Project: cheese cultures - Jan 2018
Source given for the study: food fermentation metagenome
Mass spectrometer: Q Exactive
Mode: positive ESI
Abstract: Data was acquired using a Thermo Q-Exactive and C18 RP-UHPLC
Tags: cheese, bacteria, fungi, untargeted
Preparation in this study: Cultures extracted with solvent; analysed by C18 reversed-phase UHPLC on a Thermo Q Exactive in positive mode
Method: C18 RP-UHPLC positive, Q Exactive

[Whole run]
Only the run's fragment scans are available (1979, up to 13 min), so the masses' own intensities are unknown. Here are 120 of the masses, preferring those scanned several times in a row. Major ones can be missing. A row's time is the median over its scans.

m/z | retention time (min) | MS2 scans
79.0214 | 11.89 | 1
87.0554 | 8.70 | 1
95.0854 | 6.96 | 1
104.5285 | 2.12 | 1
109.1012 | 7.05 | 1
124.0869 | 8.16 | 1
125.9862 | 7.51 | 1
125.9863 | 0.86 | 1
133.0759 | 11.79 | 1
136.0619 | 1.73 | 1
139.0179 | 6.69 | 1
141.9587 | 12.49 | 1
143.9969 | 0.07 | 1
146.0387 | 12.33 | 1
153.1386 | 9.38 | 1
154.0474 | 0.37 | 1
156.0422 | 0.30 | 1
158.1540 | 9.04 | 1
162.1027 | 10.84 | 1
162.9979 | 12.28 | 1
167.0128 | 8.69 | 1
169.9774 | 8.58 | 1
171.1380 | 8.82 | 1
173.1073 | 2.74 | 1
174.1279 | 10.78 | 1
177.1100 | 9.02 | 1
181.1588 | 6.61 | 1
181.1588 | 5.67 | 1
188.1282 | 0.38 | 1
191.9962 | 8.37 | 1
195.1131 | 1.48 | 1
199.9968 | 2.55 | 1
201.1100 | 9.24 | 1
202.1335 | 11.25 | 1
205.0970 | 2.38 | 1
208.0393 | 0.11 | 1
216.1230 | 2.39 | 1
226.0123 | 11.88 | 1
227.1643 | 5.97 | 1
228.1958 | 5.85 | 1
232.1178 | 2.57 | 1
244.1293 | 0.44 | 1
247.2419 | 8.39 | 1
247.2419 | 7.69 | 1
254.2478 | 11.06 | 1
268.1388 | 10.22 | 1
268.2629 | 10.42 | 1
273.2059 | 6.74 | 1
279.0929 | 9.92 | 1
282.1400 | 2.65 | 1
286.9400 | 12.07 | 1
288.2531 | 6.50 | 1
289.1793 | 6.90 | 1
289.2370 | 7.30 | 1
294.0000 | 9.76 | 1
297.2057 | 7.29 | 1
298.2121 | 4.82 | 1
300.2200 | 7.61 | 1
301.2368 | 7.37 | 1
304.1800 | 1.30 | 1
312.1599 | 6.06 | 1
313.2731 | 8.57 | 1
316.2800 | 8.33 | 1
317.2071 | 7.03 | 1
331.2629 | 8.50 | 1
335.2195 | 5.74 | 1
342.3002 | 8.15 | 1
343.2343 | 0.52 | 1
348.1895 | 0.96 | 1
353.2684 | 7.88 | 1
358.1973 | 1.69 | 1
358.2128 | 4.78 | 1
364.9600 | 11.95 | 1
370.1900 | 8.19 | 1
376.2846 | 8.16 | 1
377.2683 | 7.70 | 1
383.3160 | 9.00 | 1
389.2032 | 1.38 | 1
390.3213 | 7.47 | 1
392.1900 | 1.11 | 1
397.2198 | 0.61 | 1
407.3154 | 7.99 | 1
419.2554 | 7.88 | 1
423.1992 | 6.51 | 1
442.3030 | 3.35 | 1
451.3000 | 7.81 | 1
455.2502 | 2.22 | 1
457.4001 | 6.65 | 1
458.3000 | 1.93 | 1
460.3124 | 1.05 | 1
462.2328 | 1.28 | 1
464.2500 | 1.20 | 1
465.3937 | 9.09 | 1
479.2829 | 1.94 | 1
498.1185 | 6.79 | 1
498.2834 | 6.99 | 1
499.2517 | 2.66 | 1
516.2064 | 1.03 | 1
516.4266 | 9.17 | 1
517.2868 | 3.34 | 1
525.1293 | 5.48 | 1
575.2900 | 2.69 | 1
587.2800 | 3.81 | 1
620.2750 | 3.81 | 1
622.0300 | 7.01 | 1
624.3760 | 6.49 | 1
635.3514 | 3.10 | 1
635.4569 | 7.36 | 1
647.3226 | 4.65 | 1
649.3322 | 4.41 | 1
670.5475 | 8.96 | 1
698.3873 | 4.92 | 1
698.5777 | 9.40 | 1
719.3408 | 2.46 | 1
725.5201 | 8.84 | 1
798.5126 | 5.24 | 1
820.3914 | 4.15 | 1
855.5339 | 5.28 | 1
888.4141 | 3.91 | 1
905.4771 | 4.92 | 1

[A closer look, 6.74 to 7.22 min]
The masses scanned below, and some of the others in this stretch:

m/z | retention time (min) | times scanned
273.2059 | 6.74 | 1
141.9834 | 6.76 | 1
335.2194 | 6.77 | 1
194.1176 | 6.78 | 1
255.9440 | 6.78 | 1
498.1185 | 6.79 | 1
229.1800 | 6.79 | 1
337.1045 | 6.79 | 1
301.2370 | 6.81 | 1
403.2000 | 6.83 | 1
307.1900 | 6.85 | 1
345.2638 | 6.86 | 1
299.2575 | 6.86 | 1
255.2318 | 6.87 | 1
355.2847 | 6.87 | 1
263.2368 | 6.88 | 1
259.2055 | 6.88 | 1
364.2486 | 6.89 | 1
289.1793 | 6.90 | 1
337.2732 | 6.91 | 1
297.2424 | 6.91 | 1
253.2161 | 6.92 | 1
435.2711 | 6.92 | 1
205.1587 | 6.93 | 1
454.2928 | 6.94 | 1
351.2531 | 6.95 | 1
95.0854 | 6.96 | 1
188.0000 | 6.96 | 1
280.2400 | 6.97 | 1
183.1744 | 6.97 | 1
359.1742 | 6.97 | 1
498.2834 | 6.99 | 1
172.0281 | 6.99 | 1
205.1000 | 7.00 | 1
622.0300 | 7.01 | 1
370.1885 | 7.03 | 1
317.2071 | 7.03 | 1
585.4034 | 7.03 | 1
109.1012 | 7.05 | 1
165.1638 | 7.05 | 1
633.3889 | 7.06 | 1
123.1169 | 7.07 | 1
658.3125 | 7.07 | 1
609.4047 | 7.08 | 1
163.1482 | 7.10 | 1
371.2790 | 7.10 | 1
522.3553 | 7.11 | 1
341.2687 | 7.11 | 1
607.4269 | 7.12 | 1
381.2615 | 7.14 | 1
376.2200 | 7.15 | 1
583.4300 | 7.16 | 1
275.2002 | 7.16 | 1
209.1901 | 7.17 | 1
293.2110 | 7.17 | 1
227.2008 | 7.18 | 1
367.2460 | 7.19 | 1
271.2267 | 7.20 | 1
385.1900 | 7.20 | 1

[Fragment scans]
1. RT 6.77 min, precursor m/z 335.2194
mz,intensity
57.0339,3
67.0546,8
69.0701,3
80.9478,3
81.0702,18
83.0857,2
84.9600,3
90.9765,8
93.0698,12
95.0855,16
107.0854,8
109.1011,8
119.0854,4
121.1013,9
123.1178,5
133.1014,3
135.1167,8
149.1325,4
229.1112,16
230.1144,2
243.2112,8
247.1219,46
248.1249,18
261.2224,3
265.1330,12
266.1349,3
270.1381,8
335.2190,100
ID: Best ion formula, uncertain: C18H32NaO4+. This scan alone may not settle the call.

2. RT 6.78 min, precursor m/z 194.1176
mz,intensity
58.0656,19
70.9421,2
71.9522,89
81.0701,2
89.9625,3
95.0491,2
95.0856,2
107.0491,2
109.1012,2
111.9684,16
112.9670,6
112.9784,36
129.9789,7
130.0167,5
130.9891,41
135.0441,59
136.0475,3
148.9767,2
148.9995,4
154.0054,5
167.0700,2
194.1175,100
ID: Fragment formulas: 135.0441 C8H7O2+, 58.0656 C3H8N+. Ion C11H16NO2+, likely [M]+ of C11H16NO2; structure open. Much of the strong signal is not assigned to this ion.

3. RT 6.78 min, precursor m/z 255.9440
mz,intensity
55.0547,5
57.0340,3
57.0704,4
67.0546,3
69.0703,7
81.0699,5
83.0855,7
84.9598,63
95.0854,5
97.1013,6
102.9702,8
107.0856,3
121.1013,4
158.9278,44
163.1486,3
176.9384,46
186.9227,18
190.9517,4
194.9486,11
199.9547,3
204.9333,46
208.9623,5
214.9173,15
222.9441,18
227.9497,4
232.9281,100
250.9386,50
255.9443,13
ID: Likely inorganic or metal-containing ion. Confidence 0.80.

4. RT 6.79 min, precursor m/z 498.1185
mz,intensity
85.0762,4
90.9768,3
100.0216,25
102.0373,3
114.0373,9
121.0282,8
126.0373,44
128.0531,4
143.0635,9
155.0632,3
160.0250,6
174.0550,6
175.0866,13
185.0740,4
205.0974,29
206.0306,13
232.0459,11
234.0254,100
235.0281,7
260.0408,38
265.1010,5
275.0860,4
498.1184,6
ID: Assigned ions: 260.0408 C10H14NO3S2+, 234.0254 C8H12NO3S2+, 126.0373 C6H8NS+. Ion C21H28N3O5S3+, likely [M+H]+ of C21H27N3O5S3; structure open. Confidence 0.81.

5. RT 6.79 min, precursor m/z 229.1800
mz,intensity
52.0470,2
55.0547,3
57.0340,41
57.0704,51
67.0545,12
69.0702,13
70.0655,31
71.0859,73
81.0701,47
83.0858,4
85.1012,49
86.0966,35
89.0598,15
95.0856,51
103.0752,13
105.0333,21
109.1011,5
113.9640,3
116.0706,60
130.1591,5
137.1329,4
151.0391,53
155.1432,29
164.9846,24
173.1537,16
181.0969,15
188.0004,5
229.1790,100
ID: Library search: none. No formula scored well. Small ions: 95.0856 C7H11+, 85.1012 C6H13+, 81.0701 C6H9+, 71.0859 C5H11+, 57.0704 C4H9+.

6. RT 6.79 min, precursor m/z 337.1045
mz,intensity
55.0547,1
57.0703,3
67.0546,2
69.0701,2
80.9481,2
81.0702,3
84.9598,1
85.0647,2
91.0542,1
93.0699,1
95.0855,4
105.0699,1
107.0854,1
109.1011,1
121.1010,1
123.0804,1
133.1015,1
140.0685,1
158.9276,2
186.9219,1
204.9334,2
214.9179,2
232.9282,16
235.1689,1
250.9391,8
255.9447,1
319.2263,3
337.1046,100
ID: Best ion formula, uncertain: C18H18NaO5+. This scan alone may not settle the call.

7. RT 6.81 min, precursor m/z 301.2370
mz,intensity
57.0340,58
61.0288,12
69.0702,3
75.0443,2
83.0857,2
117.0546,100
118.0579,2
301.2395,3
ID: Assigned ions: 117.0546 C5H9O3+, 61.0288 C2H5O2+, 57.0340 C3H5O+. Ion C17H33O4+, likely [M+H]+ of C17H32O4; structure open. Confidence 0.94.
Possible structures for C17H32O4 [M+H]+ (probability):
  12% CCCCCCCCCCCC1OCC2OCC(O)C2O1
  4% CCCCCCCCCCCC1OCC(COC(C)=O)O1 (in silico)
  84% none of these

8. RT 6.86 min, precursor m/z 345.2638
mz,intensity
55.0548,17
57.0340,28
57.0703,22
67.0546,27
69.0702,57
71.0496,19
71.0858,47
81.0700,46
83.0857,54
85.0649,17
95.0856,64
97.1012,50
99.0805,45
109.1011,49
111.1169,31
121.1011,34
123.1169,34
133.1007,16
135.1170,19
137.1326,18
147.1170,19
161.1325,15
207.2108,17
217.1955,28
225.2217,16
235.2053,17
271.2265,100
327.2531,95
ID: Assigned ions: 271.2265 C16H31O3+, 109.1011 C8H13+, 97.1012 C7H13+, 95.0856 C7H11+, 83.0857 C6H11+, 69.0702 C5H9+. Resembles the [M+H-H2O]+ spectrum of MG 16:1 (m/z 311.2581); the precursor differs by +H2O2. Ion formula C19H37O5+. The scaffold is a hypothesis.

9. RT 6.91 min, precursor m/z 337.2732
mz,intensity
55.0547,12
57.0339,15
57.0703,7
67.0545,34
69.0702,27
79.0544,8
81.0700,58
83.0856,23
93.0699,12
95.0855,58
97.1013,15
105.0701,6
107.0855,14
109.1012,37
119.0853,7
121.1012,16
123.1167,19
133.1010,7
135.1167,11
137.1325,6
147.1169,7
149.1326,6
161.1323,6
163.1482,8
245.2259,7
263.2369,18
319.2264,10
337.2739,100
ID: Fragments: 109.1012 C8H13+, 95.0855 C7H11+, 81.0700 C6H9+. [M+H-H2O]+ of MG 18:2, C21H38O4. Confidence 0.91.

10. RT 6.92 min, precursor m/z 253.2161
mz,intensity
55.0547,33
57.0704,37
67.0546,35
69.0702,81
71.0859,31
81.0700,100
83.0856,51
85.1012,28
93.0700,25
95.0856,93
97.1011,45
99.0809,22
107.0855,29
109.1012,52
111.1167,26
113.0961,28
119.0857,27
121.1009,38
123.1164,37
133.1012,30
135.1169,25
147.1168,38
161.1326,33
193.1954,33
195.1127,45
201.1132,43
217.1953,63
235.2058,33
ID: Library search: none. No formula scored well. Precursor loses H2O to 235.2058, 2 H2O to 217.1953, C2H4O2 to 193.1954. Small ions: 109.1012 C8H13+, 95.0856 C7H11+, 83.0856 C6H11+, 81.0700 C6H9+, 69.0702 C5H9+.

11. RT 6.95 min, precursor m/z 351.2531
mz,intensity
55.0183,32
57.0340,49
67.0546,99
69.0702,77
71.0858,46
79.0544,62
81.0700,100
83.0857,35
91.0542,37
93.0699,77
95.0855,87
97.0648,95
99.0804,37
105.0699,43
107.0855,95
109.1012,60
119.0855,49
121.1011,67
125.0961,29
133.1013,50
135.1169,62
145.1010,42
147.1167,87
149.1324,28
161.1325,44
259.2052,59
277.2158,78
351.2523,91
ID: Assigned ions: 81.0700 C6H9+, 67.0546 C5H7+. The ion is C21H35O4+. Confidence 1.00.

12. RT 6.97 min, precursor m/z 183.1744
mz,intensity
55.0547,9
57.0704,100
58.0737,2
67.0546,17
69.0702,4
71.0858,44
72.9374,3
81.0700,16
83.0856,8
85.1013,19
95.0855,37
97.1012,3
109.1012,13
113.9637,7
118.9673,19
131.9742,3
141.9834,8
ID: Peaks explained: 95.0855 C7H11+, 85.1013 C6H13+, 71.0858 C5H11+, 57.0704 C4H9+. [M+H-H2O]+ of C12H24O2; probably Dodecanoic acid, CCCCCCCCCCCC(=O)O or a near isomer. Confidence 0.72. Class: Fatty Acyls.

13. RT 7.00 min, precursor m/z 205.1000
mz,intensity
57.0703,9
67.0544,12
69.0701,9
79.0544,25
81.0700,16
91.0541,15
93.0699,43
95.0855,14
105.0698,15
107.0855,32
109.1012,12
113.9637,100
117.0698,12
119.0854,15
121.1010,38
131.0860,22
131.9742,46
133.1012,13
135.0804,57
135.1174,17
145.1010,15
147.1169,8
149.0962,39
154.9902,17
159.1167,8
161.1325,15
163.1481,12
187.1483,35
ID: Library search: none. No formula scored well. Small ions: 131.0860 C10H11+, 105.0698 C8H9+, 91.0541 C7H7+, 81.0700 C6H9+, 79.0544 C6H7+.

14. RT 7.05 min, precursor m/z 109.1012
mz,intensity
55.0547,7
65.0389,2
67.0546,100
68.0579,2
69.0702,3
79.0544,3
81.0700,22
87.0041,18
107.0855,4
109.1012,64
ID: Assigned ions: 81.0700 C6H9+, 67.0546 C5H7+. The ion is C8H13+. Confidence 1.00.

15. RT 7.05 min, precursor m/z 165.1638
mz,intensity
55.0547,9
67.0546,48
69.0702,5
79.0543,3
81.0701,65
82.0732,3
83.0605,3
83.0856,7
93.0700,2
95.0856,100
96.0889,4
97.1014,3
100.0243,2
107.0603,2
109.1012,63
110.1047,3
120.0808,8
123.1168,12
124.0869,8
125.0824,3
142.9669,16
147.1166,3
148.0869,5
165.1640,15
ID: Appears at about the same time as scan 12, and the two masses fit one molecule, C12H24O2, as [M+H-H2O]+ there and [M+H-2H2O]+ here. The ion is then C12H21+.
Possible structures for C12H22O [M+H-H2O]+ (probability):
  6% Geosmin, CC1CCCC2(C)CCCCC12O
  6% dodeca-3,5-dien-2-ol, CCCCCCC=CC=CC(C)O
  3% CCC=CC=CC(O)CCCCC (in silico)
  85% none of these

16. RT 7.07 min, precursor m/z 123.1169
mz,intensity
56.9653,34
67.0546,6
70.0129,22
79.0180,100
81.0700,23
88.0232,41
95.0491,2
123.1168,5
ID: Assigned product ions: 81.0700 C6H9+, 67.0546 C5H7+. Best ion formula, uncertain: C9H15+. Much of the strong signal is not assigned to this ion.

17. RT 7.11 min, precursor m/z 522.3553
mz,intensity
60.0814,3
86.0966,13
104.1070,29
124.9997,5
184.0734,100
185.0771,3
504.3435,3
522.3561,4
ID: Fragments: 184.0734 C5H15NO4P+, 124.9997 C2H6O4P+, 104.1070 C5H14NO+, 86.0966 C5H12N+. Lipid: LPC 18:1 (C26H52NO7P, [M+H]+). Double-bond position and branching are not determined.

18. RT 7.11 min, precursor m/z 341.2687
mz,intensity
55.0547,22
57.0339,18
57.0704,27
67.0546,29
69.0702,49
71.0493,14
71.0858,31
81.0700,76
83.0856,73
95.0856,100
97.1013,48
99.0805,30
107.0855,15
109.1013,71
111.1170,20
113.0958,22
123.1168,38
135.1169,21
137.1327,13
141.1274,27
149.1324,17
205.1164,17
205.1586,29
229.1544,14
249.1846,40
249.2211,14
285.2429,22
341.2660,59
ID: Assigned product ions: 109.1013 C8H13+, 95.0856 C7H11+, 83.0856 C6H11+, 81.0700 C6H9+. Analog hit: MG 16:1 | [M+H-H2O]+ | delta +30.0106 | +CH2O. That gives C20H37O4+. The link is tentative.

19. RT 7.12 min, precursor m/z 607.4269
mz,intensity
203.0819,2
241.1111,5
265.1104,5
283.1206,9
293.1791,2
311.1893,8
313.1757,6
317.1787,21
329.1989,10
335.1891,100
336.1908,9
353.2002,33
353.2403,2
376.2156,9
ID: Peaks explained: 335.1891 C17H29FKN2O+, 317.1787 C17H27FKN2+. Formula C31H58F2N6O ([M+K]+), rings plus double bonds: 5. No structure assigned.

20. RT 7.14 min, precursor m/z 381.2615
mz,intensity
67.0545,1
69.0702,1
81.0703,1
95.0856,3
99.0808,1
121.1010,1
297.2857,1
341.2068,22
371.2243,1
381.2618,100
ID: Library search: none. No formula scored well. Small ions: 95.0856 C7H11+, 81.0703 C6H9+.

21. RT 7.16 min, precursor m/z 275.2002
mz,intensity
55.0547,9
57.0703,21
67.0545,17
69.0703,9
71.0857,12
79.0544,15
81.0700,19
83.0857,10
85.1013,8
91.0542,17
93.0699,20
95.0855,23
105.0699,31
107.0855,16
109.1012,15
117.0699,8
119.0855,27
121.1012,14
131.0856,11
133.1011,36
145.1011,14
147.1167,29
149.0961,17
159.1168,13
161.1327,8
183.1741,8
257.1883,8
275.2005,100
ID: Fragment formulas: 147.1167 C11H15+, 133.1011 C10H13+, 119.0855 C9H11+, 105.0699 C8H9+. The ion is C18H27O2+. Confidence 1.00. Class: Fatty Acyls.

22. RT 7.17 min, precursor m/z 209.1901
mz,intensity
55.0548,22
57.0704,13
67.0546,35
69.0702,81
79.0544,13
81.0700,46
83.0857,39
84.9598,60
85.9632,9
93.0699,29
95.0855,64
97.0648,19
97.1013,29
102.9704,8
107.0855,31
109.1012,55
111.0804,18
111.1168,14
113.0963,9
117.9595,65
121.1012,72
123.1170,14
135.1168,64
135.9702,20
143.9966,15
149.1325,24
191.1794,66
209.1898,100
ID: Fragments: 191.1794 C14H23+, 135.1168 C10H15+, 121.1012 C9H13+, 109.1012 C8H13+, 95.0855 C7H11+, 69.0702 C5H9+. The ion is C14H25O+. Confidence 1.00.

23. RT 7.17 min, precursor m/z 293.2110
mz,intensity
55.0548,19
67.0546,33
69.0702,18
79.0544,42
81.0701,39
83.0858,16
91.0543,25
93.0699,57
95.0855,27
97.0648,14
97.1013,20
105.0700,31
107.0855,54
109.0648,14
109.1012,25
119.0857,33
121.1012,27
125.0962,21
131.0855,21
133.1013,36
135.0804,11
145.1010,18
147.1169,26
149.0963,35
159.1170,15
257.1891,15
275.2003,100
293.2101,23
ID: Fragment formulas: 275.2003 C18H27O2+, 133.1013 C10H13+, 107.0855 C8H11+, 93.0699 C7H9+, 81.0701 C6H9+, 79.0544 C6H7+. The ion is C18H29O3+. Confidence 1.00. Class: Fatty Acyls.

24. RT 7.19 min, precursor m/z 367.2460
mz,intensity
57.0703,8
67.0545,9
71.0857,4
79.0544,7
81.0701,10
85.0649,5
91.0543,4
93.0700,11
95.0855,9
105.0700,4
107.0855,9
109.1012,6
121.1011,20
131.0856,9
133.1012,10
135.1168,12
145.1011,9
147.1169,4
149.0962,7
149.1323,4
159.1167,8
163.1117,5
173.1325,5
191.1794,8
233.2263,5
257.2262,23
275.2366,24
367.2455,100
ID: Peaks explained: 135.1168 C10H15+, 133.1012 C10H13+, 121.1011 C9H13+, 107.0855 C8H11+, 93.0700 C7H9+, 81.0701 C6H9+. Level 3: related to MG 18:3, with +O -H2 (+13.9793 Da). So [M+H]+ of C21H34O5. The link is tentative.

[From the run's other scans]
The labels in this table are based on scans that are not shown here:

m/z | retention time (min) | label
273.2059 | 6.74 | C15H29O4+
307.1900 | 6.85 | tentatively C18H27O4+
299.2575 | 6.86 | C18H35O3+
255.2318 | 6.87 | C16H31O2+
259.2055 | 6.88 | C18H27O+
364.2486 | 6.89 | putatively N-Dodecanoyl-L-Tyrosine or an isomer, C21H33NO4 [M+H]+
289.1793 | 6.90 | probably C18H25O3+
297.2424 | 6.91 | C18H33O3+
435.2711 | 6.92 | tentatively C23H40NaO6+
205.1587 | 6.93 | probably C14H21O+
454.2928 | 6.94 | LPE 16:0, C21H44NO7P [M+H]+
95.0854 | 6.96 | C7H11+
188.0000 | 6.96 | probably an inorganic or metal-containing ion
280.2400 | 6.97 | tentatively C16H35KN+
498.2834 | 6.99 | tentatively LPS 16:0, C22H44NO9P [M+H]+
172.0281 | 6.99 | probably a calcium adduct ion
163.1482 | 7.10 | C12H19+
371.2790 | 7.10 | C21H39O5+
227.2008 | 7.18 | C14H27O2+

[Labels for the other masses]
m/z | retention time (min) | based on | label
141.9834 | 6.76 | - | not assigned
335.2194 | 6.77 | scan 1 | tentatively C18H32NaO4+
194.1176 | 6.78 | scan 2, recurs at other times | probably C11H16NO2 [M]+ (the spectrum may be mixed) (perhaps background, or a peak's tail)
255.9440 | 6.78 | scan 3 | probably an inorganic or metal-containing ion
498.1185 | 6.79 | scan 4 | probably C21H27N3O5S3 [M+H]+
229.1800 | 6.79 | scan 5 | not assigned
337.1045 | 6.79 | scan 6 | tentatively C18H18NaO5+
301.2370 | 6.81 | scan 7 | probably C17H32O4 [M+H]+
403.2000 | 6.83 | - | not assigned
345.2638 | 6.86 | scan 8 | C19H37O5+
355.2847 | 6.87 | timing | probably [M+H]+ of the molecule that gives 337.2732 (MG 18:2)
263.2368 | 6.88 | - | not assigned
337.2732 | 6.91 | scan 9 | MG 18:2, C21H38O4 [M+H-H2O]+
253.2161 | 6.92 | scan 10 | not assigned
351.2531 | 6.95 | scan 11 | C21H35O4+
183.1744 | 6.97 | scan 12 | likely Dodecanoic acid or an isomer, C12H24O2 [M+H-H2O]+
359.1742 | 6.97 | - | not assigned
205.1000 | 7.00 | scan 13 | not assigned
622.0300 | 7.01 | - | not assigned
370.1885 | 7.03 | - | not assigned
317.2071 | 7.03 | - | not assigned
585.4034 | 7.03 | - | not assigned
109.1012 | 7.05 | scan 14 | C8H13+
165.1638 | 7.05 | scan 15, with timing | probably [M+H-2H2O]+ of the molecule that gives 183.1744 (likely Dodecanoic acid or an isomer)
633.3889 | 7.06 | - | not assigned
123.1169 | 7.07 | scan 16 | tentatively C9H15+ (the spectrum may be mixed)
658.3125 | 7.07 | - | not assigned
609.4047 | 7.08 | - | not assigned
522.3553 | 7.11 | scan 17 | LPC 18:1, C26H52NO7P [M+H]+
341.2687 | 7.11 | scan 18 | C20H37O4+
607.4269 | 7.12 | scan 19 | probably C31H58F2N6O [M+K]+
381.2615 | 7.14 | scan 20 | not assigned
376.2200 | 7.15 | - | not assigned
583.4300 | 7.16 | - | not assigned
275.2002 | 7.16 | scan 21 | C18H27O2+
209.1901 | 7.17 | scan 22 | C14H25O+
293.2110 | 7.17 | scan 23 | C18H29O3+
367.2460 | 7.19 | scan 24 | probably C21H34O5 [M+H]+
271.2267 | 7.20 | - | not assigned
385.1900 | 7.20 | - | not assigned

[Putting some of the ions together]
- At 6.91 min, 2 masses probably come from one molecule, MG 18:2 (C21H38O4): 337.2732 [M+H-H2O]+ and 355.2847 [M+H]+.
- At 6.97 min, 2 masses probably come from one molecule, likely Dodecanoic acid or an isomer (C12H24O2): 183.1744 [M+H-H2O]+ and 165.1638 [M+H-2H2O]+.